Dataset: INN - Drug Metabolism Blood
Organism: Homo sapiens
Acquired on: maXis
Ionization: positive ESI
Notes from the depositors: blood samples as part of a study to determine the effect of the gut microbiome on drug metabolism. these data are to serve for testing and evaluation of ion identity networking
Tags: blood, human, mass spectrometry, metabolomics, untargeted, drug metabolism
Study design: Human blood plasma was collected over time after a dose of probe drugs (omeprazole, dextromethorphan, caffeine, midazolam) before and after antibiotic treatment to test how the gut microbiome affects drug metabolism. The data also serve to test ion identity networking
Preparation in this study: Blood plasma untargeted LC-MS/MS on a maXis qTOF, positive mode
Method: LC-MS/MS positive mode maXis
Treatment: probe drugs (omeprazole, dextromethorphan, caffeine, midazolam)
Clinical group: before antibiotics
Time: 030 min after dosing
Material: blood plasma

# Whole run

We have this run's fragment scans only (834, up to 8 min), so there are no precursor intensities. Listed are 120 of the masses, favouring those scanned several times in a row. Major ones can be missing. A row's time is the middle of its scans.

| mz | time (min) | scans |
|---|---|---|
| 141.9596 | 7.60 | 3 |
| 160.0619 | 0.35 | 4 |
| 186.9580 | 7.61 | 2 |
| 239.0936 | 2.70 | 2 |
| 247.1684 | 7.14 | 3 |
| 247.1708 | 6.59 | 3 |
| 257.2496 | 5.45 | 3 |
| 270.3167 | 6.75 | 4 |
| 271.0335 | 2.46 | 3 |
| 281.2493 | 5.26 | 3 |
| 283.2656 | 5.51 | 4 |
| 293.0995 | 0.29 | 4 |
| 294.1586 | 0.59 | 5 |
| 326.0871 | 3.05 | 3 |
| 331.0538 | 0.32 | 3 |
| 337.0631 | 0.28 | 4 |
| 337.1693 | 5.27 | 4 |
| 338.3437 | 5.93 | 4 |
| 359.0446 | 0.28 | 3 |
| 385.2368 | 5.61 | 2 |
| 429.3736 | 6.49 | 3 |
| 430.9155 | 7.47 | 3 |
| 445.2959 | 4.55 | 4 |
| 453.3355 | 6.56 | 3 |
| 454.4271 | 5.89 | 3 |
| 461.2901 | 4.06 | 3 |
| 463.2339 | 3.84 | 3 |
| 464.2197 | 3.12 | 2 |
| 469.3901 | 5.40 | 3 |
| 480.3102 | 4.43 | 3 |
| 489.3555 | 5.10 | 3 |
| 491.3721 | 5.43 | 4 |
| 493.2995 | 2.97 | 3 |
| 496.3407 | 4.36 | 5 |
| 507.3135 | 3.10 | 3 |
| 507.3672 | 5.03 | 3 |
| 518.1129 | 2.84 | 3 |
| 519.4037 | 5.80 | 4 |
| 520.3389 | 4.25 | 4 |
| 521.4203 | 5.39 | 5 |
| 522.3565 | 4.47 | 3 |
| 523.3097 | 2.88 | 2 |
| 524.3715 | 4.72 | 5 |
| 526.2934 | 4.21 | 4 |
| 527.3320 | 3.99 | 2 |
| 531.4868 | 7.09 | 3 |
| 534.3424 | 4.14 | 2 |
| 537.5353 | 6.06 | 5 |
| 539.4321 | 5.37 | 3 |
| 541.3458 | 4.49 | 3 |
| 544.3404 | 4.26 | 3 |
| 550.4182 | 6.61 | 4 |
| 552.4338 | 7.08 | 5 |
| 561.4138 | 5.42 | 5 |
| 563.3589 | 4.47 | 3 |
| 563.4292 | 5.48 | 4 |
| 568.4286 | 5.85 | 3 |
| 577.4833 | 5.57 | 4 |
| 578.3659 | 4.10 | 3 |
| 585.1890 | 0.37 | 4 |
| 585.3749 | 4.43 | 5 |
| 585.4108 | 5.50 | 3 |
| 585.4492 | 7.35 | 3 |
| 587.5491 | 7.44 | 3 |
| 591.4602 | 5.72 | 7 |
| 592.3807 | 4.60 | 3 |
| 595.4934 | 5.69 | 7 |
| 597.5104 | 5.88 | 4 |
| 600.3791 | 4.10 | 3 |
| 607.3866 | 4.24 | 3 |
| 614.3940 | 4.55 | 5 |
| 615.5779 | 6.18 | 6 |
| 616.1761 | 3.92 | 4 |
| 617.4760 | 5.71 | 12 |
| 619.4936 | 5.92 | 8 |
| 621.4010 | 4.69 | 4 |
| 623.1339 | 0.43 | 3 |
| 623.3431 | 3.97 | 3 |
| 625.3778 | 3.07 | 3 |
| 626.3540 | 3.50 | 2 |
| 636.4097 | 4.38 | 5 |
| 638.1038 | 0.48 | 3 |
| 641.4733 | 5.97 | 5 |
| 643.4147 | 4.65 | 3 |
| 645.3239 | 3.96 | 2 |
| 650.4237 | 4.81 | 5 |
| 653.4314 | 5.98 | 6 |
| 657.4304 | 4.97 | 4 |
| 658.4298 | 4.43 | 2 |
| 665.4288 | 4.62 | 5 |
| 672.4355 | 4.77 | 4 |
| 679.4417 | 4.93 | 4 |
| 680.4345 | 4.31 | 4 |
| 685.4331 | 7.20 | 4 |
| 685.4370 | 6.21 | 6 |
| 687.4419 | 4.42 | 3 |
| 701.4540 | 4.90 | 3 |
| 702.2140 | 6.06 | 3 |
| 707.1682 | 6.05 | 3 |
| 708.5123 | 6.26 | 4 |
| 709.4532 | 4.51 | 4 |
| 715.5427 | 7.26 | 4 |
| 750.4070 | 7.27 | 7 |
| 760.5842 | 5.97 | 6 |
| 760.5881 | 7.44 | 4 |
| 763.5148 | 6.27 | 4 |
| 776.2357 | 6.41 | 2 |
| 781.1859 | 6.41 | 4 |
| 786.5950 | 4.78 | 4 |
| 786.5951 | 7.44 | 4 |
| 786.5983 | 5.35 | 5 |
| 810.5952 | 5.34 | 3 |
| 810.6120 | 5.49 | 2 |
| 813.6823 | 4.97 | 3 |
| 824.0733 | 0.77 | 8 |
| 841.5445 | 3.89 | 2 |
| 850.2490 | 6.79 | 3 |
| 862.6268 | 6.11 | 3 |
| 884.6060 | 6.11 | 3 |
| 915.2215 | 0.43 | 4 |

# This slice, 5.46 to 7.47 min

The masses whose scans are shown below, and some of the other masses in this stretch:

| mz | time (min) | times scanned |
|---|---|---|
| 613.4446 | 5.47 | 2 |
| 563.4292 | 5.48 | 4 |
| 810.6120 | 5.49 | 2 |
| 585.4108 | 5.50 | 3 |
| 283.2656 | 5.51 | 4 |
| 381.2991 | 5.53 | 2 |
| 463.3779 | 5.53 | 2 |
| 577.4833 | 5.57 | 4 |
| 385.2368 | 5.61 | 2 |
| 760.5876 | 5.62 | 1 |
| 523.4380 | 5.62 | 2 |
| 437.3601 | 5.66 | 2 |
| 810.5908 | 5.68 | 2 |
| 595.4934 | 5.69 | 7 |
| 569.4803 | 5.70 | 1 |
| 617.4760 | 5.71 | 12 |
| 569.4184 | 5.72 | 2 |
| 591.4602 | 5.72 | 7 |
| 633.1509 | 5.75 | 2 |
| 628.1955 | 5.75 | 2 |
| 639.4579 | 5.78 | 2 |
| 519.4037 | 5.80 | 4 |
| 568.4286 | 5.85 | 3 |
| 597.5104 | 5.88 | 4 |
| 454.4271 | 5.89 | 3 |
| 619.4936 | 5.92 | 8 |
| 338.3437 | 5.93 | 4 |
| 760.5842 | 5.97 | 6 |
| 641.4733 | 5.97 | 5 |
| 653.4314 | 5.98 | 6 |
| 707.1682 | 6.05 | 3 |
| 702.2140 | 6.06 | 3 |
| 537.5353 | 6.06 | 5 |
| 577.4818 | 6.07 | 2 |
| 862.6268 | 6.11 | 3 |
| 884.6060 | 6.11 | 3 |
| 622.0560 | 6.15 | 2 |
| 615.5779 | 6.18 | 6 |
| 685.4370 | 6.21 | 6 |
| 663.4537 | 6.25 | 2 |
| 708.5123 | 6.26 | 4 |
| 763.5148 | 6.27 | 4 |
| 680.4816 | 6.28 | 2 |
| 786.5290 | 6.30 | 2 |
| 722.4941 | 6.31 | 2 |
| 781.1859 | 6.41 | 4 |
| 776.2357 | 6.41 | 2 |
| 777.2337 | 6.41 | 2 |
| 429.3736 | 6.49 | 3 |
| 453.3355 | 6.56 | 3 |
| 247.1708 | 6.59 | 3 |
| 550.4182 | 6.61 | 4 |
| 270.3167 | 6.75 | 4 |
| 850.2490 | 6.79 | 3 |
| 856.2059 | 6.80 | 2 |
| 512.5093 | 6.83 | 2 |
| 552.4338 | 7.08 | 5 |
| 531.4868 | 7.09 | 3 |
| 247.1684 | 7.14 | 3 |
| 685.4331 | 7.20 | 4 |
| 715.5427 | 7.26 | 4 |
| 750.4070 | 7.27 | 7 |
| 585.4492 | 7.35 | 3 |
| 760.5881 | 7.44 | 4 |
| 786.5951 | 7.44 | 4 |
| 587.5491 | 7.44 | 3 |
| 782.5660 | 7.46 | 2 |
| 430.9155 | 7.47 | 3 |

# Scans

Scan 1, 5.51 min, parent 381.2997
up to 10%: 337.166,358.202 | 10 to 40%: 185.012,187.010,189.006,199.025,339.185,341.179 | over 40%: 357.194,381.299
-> Ion formula probably C21H42NaO4+. This ion alone may not settle the call. Much of the strong signal is not assigned to this ion.

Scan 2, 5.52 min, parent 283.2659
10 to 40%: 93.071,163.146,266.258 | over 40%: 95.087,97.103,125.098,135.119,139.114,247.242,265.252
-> C18H35O2+; most likely C18H34O2 as [M+H]+. No structure assigned. (p = 0.80). Likely class: Fatty Acyls.
Peak formulas, by exact mass:
- m/z 93.071 C7H9+
- m/z 95.087 C7H11+
- m/z 97.103 C7H13+
- m/z 135.119 C10H15+
- m/z 247.242 C18H31+ (2 H2O lost)
- m/z 265.252 C18H33O+ (H2O lost)

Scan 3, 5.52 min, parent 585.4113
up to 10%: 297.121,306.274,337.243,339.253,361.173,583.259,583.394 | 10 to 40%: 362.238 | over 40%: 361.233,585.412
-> Formula candidates: C31H57N2O8+ 0.29.

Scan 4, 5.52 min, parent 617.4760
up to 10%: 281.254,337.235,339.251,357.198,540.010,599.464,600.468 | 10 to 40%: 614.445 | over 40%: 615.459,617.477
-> Ion formula probably C36H66NaO6+.

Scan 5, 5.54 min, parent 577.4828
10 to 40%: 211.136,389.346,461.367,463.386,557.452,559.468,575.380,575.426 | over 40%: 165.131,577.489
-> Ion formula probably C36H65O5+.

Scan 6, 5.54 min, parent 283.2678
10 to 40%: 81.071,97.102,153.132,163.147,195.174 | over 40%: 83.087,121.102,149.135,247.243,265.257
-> Precursor loses H2O to 265.257. By mass alone: 83.087 C6H11+, 81.071 C6H9+.

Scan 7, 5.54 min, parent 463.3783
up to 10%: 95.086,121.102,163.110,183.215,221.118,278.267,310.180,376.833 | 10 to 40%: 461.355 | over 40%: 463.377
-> Ion formula probably C29H51O4+. A better scan would help confirm this.

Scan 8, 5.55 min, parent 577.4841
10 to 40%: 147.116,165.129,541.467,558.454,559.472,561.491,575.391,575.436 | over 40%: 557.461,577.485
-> Ion formula probably C36H65O5+.

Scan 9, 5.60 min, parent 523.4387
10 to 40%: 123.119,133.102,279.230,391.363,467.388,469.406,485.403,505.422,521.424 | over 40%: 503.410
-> Precursor loses 3 H2O to 469.406.

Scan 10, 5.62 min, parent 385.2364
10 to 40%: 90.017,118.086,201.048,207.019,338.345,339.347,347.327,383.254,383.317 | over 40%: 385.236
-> Ion formula probably C22H34NaO4+. A better scan would help confirm this.

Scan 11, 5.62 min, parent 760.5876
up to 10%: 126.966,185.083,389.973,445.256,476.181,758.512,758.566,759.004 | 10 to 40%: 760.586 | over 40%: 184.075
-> Fragments are those of a phosphatidylcholine. Mass fits PC 34:1, C42H82NO8P, as [M+H]+.

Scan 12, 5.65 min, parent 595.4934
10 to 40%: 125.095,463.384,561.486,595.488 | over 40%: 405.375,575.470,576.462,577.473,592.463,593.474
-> Ion formula probably C36H67O6+. A better scan would help confirm this.

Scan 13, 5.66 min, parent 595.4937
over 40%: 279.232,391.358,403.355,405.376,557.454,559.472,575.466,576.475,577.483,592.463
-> Ion formula probably C36H67O6+. (p = 0.76).
Peak formulas, by exact mass:
- m/z 279.232 C18H31O2+
- m/z 391.358 C26H47O2+
- m/z 403.355 C27H47O2+
- m/z 405.376 C27H49O2+
- m/z 559.472 C36H63O4+ (2 H2O lost)
- m/z 577.483 C36H65O5+ (H2O lost)

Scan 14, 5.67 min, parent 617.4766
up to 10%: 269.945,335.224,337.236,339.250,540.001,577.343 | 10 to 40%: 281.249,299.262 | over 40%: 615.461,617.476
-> Ion formula probably C36H66NaO6+. This ion alone may not settle the call.

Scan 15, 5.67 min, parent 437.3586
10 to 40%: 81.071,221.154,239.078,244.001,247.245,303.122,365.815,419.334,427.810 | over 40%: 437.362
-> Ion formula probably C27H49O4+. A better scan would help confirm this.

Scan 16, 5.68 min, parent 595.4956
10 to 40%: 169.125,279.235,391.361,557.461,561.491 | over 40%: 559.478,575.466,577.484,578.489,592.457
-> Ion formula probably C36H67O6+. A better scan would help confirm this. (p = 0.78).
Peak formulas, by exact mass:
- m/z 279.235 C18H31O2+
- m/z 391.361 C26H47O2+
- m/z 559.478 C36H63O4+ (2 H2O lost)
- m/z 577.484 C36H65O5+ (H2O lost)

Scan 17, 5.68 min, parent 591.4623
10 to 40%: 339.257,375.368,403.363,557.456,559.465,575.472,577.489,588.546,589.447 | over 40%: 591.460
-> Ion formula probably C36H63O6+. This ion alone may not settle the call.

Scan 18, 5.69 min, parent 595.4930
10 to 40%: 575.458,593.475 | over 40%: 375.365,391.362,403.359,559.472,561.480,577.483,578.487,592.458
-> Ion formula probably C36H67O6+. (p = 0.55).
Peak formulas, by exact mass:
- m/z 375.365 C26H47O+
- m/z 403.359 C27H47O2+
- m/z 559.472 C36H63O4+ (2 H2O lost)
- m/z 577.483 C36H65O5+ (H2O lost)

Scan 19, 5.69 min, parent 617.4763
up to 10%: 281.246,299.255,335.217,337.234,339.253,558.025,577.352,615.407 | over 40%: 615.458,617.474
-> Ion formula probably C36H66NaO6+. A better scan would help confirm this.

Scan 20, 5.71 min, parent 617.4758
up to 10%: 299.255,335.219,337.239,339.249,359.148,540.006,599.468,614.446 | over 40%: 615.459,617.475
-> Ion formula probably C36H66NaO6+.

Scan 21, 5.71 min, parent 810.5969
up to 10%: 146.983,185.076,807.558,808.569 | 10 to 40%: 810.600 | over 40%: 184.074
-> Lipid: PC 38:4 (C46H84NO8P, [M+H]+).

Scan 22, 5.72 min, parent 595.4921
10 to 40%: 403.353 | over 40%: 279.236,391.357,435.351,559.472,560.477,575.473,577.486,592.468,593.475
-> Ion formula probably C36H67O6+. (p = 0.76).
Peak formulas, by exact mass:
- m/z 391.357 C26H47O2+
- m/z 403.353 C27H47O2+
- m/z 435.351 C27H47O4+
- m/z 559.472 C36H63O4+ (2 H2O lost)
- m/z 577.486 C36H65O5+ (H2O lost)

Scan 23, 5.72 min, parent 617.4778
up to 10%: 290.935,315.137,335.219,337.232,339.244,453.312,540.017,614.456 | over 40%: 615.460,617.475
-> Ion formula probably C36H66NaO6+. This ion alone may not settle the call.

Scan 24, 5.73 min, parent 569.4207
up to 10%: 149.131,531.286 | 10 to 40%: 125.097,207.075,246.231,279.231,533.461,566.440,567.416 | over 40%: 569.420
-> Ion formula probably C34H58NaO5+. This ion alone may not settle the call.

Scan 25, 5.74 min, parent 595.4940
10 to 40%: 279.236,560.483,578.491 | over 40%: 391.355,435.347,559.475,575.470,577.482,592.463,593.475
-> Ion formula probably C36H67O6+. (p = 0.78).
Peak formulas, by exact mass:
- m/z 391.355 C26H47O2+
- m/z 435.347 C27H47O4+
- m/z 559.475 C36H63O4+ (2 H2O lost)
- m/z 577.482 C36H65O5+ (H2O lost)

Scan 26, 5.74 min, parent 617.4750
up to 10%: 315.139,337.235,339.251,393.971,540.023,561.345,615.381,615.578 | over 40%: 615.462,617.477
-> Ion formula probably C36H66NaO6+. A better scan would help confirm this.

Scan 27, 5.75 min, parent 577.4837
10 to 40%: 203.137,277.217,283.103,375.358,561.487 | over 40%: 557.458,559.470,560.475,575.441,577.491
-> Ion formula probably C36H65O5+. (p = 0.62).
Peak formulas, by exact mass:
- m/z 277.217 C18H29O2+
- m/z 375.358 C26H47O+
- m/z 559.470 C36H63O4+ (H2O lost)

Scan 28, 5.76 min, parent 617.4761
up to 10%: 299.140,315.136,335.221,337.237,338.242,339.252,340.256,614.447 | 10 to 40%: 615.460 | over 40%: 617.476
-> C36H66NaO6+; most likely C36H66O6 as [M+Na]+. No structure assigned.

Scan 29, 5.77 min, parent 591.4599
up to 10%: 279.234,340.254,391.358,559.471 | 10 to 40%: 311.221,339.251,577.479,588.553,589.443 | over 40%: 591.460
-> Ion formula probably C36H63O6+. A better scan would help confirm this.

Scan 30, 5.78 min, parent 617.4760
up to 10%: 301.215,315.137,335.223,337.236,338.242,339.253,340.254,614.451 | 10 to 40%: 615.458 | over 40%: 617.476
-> C36H66NaO6+; most likely C36H66O6 as [M+Na]+. No structure assigned. (p = 0.84)

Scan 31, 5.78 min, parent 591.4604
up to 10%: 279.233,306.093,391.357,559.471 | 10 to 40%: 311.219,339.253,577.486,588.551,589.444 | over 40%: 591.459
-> Ion formula probably C36H63O6+. A better scan would help confirm this.

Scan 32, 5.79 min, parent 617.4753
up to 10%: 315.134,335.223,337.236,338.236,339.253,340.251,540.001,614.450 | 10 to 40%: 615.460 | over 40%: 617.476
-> C36H66NaO6+; most likely C36H66O6 as [M+Na]+. No structure assigned. (p = 0.84)

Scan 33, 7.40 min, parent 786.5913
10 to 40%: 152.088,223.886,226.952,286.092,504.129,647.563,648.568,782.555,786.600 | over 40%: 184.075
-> Ion formula probably C44H85NO8P+. A better scan would help confirm this. (p = 0.88).
Peak formulas, by exact mass:
- m/z 647.563 C41H75O5+
- m/z 648.568 C37H79NO5P+
- m/z 786.600 precursor

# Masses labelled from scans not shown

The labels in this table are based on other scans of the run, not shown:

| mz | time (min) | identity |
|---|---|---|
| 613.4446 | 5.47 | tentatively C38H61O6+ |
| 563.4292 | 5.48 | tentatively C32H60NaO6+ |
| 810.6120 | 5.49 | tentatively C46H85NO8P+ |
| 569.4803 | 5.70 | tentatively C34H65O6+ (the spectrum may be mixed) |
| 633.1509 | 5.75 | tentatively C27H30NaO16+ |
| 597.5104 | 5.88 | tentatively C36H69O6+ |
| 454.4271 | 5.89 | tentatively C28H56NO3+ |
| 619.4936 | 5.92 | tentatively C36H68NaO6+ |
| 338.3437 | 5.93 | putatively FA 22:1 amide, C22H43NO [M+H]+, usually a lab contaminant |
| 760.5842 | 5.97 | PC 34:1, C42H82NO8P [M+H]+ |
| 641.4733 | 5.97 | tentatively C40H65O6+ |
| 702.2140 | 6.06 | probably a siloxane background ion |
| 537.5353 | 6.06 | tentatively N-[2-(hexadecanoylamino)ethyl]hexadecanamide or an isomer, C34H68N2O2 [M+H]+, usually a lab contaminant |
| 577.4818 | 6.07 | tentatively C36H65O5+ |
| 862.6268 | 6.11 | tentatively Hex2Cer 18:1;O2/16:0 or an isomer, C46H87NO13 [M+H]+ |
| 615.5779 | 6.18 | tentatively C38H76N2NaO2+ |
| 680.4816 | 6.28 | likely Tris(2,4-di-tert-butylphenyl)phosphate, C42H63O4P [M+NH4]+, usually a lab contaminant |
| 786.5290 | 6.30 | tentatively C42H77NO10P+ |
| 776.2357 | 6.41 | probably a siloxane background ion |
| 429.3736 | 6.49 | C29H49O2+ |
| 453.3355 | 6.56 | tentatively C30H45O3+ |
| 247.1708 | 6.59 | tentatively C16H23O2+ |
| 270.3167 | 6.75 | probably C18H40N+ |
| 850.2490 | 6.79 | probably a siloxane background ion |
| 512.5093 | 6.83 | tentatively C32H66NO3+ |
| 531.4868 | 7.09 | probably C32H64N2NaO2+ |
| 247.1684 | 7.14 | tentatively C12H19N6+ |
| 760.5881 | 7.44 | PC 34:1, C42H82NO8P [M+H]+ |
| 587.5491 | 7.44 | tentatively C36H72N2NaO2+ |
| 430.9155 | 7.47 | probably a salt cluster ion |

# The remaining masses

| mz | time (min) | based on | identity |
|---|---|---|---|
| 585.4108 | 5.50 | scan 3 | unknown |
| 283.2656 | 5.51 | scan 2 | probably C18H34O2 [M+H]+ |
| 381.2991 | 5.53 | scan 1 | tentatively C21H42NaO4+ (the spectrum may be mixed) |
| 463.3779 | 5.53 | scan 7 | tentatively C29H51O4+ |
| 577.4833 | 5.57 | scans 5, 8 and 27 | tentatively C36H65O5+ |
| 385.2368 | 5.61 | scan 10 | tentatively C22H34NaO4+ |
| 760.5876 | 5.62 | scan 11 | PC 34:1, C42H82NO8P [M+H]+ |
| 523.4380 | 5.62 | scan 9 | unknown |
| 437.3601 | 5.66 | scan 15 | tentatively C27H49O4+ |
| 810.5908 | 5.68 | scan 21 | PC 38:4, C46H84NO8P [M+H]+ |
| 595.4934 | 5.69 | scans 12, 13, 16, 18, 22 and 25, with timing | probably [M+H]+ of the molecule that gives 617.4760 (C36H66O6) |
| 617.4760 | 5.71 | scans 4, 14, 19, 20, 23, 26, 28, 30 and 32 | probably C36H66O6 [M+Na]+ |
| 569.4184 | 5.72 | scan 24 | tentatively C34H58NaO5+ |
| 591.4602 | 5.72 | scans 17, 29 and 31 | tentatively C36H63O6+ |
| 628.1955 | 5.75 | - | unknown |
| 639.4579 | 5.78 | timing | probably [M+2Na-H]+ of the molecule that gives 617.4760 (C36H66O6) |
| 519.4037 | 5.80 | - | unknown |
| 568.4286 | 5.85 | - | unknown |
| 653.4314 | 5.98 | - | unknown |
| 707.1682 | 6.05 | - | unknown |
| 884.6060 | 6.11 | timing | probably [M+Na]+ of the molecule that gives 862.6268 (tentatively Hex2Cer 18:1;O2/16:0 or an isomer) |
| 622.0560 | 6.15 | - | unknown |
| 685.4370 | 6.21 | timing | probably [M+Na]+ of the molecule that gives 680.4816 (likely Tris(2,4-di-tert-butylphenyl)phosphate), usually a lab contaminant |
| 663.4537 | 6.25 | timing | probably [M+H]+ of the molecule that gives 680.4816 (likely Tris(2,4-di-tert-butylphenyl)phosphate), usually a lab contaminant |
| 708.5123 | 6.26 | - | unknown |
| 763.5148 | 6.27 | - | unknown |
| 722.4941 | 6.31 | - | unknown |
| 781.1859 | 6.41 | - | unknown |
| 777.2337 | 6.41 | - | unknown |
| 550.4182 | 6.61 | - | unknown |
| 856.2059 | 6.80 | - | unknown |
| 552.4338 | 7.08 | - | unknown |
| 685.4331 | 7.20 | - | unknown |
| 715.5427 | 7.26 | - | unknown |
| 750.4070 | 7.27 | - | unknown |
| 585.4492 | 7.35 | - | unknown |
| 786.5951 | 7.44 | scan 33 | tentatively C44H85NO8P+ |
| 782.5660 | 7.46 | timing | probably [M+Na]+ of the molecule that gives 760.5881 (PC 34:1) |

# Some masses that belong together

- At 5.71 min, 3 masses probably come from one molecule, C36H66O6: 617.4760 [M+Na]+, 595.4934 [M+H]+ and 639.4579 [M+2Na-H]+.
- At 6.11 min, 2 masses probably come from one molecule, tentatively Hex2Cer 18:1;O2/16:0 or an isomer (C46H87NO13): 862.6268 [M+H]+ and 884.6060 [M+Na]+.
- At 6.28 min, 3 masses probably come from one molecule, likely Tris(2,4-di-tert-butylphenyl)phosphate (C42H63O4P), usually a lab contaminant: 680.4816 [M+NH4]+, 663.4537 [M+H]+ and 685.4370 [M+Na]+.
- At 7.44 min, 2 masses probably come from one molecule, PC 34:1 (C42H82NO8P): 760.5881 [M+H]+ and 782.5660 [M+Na]+.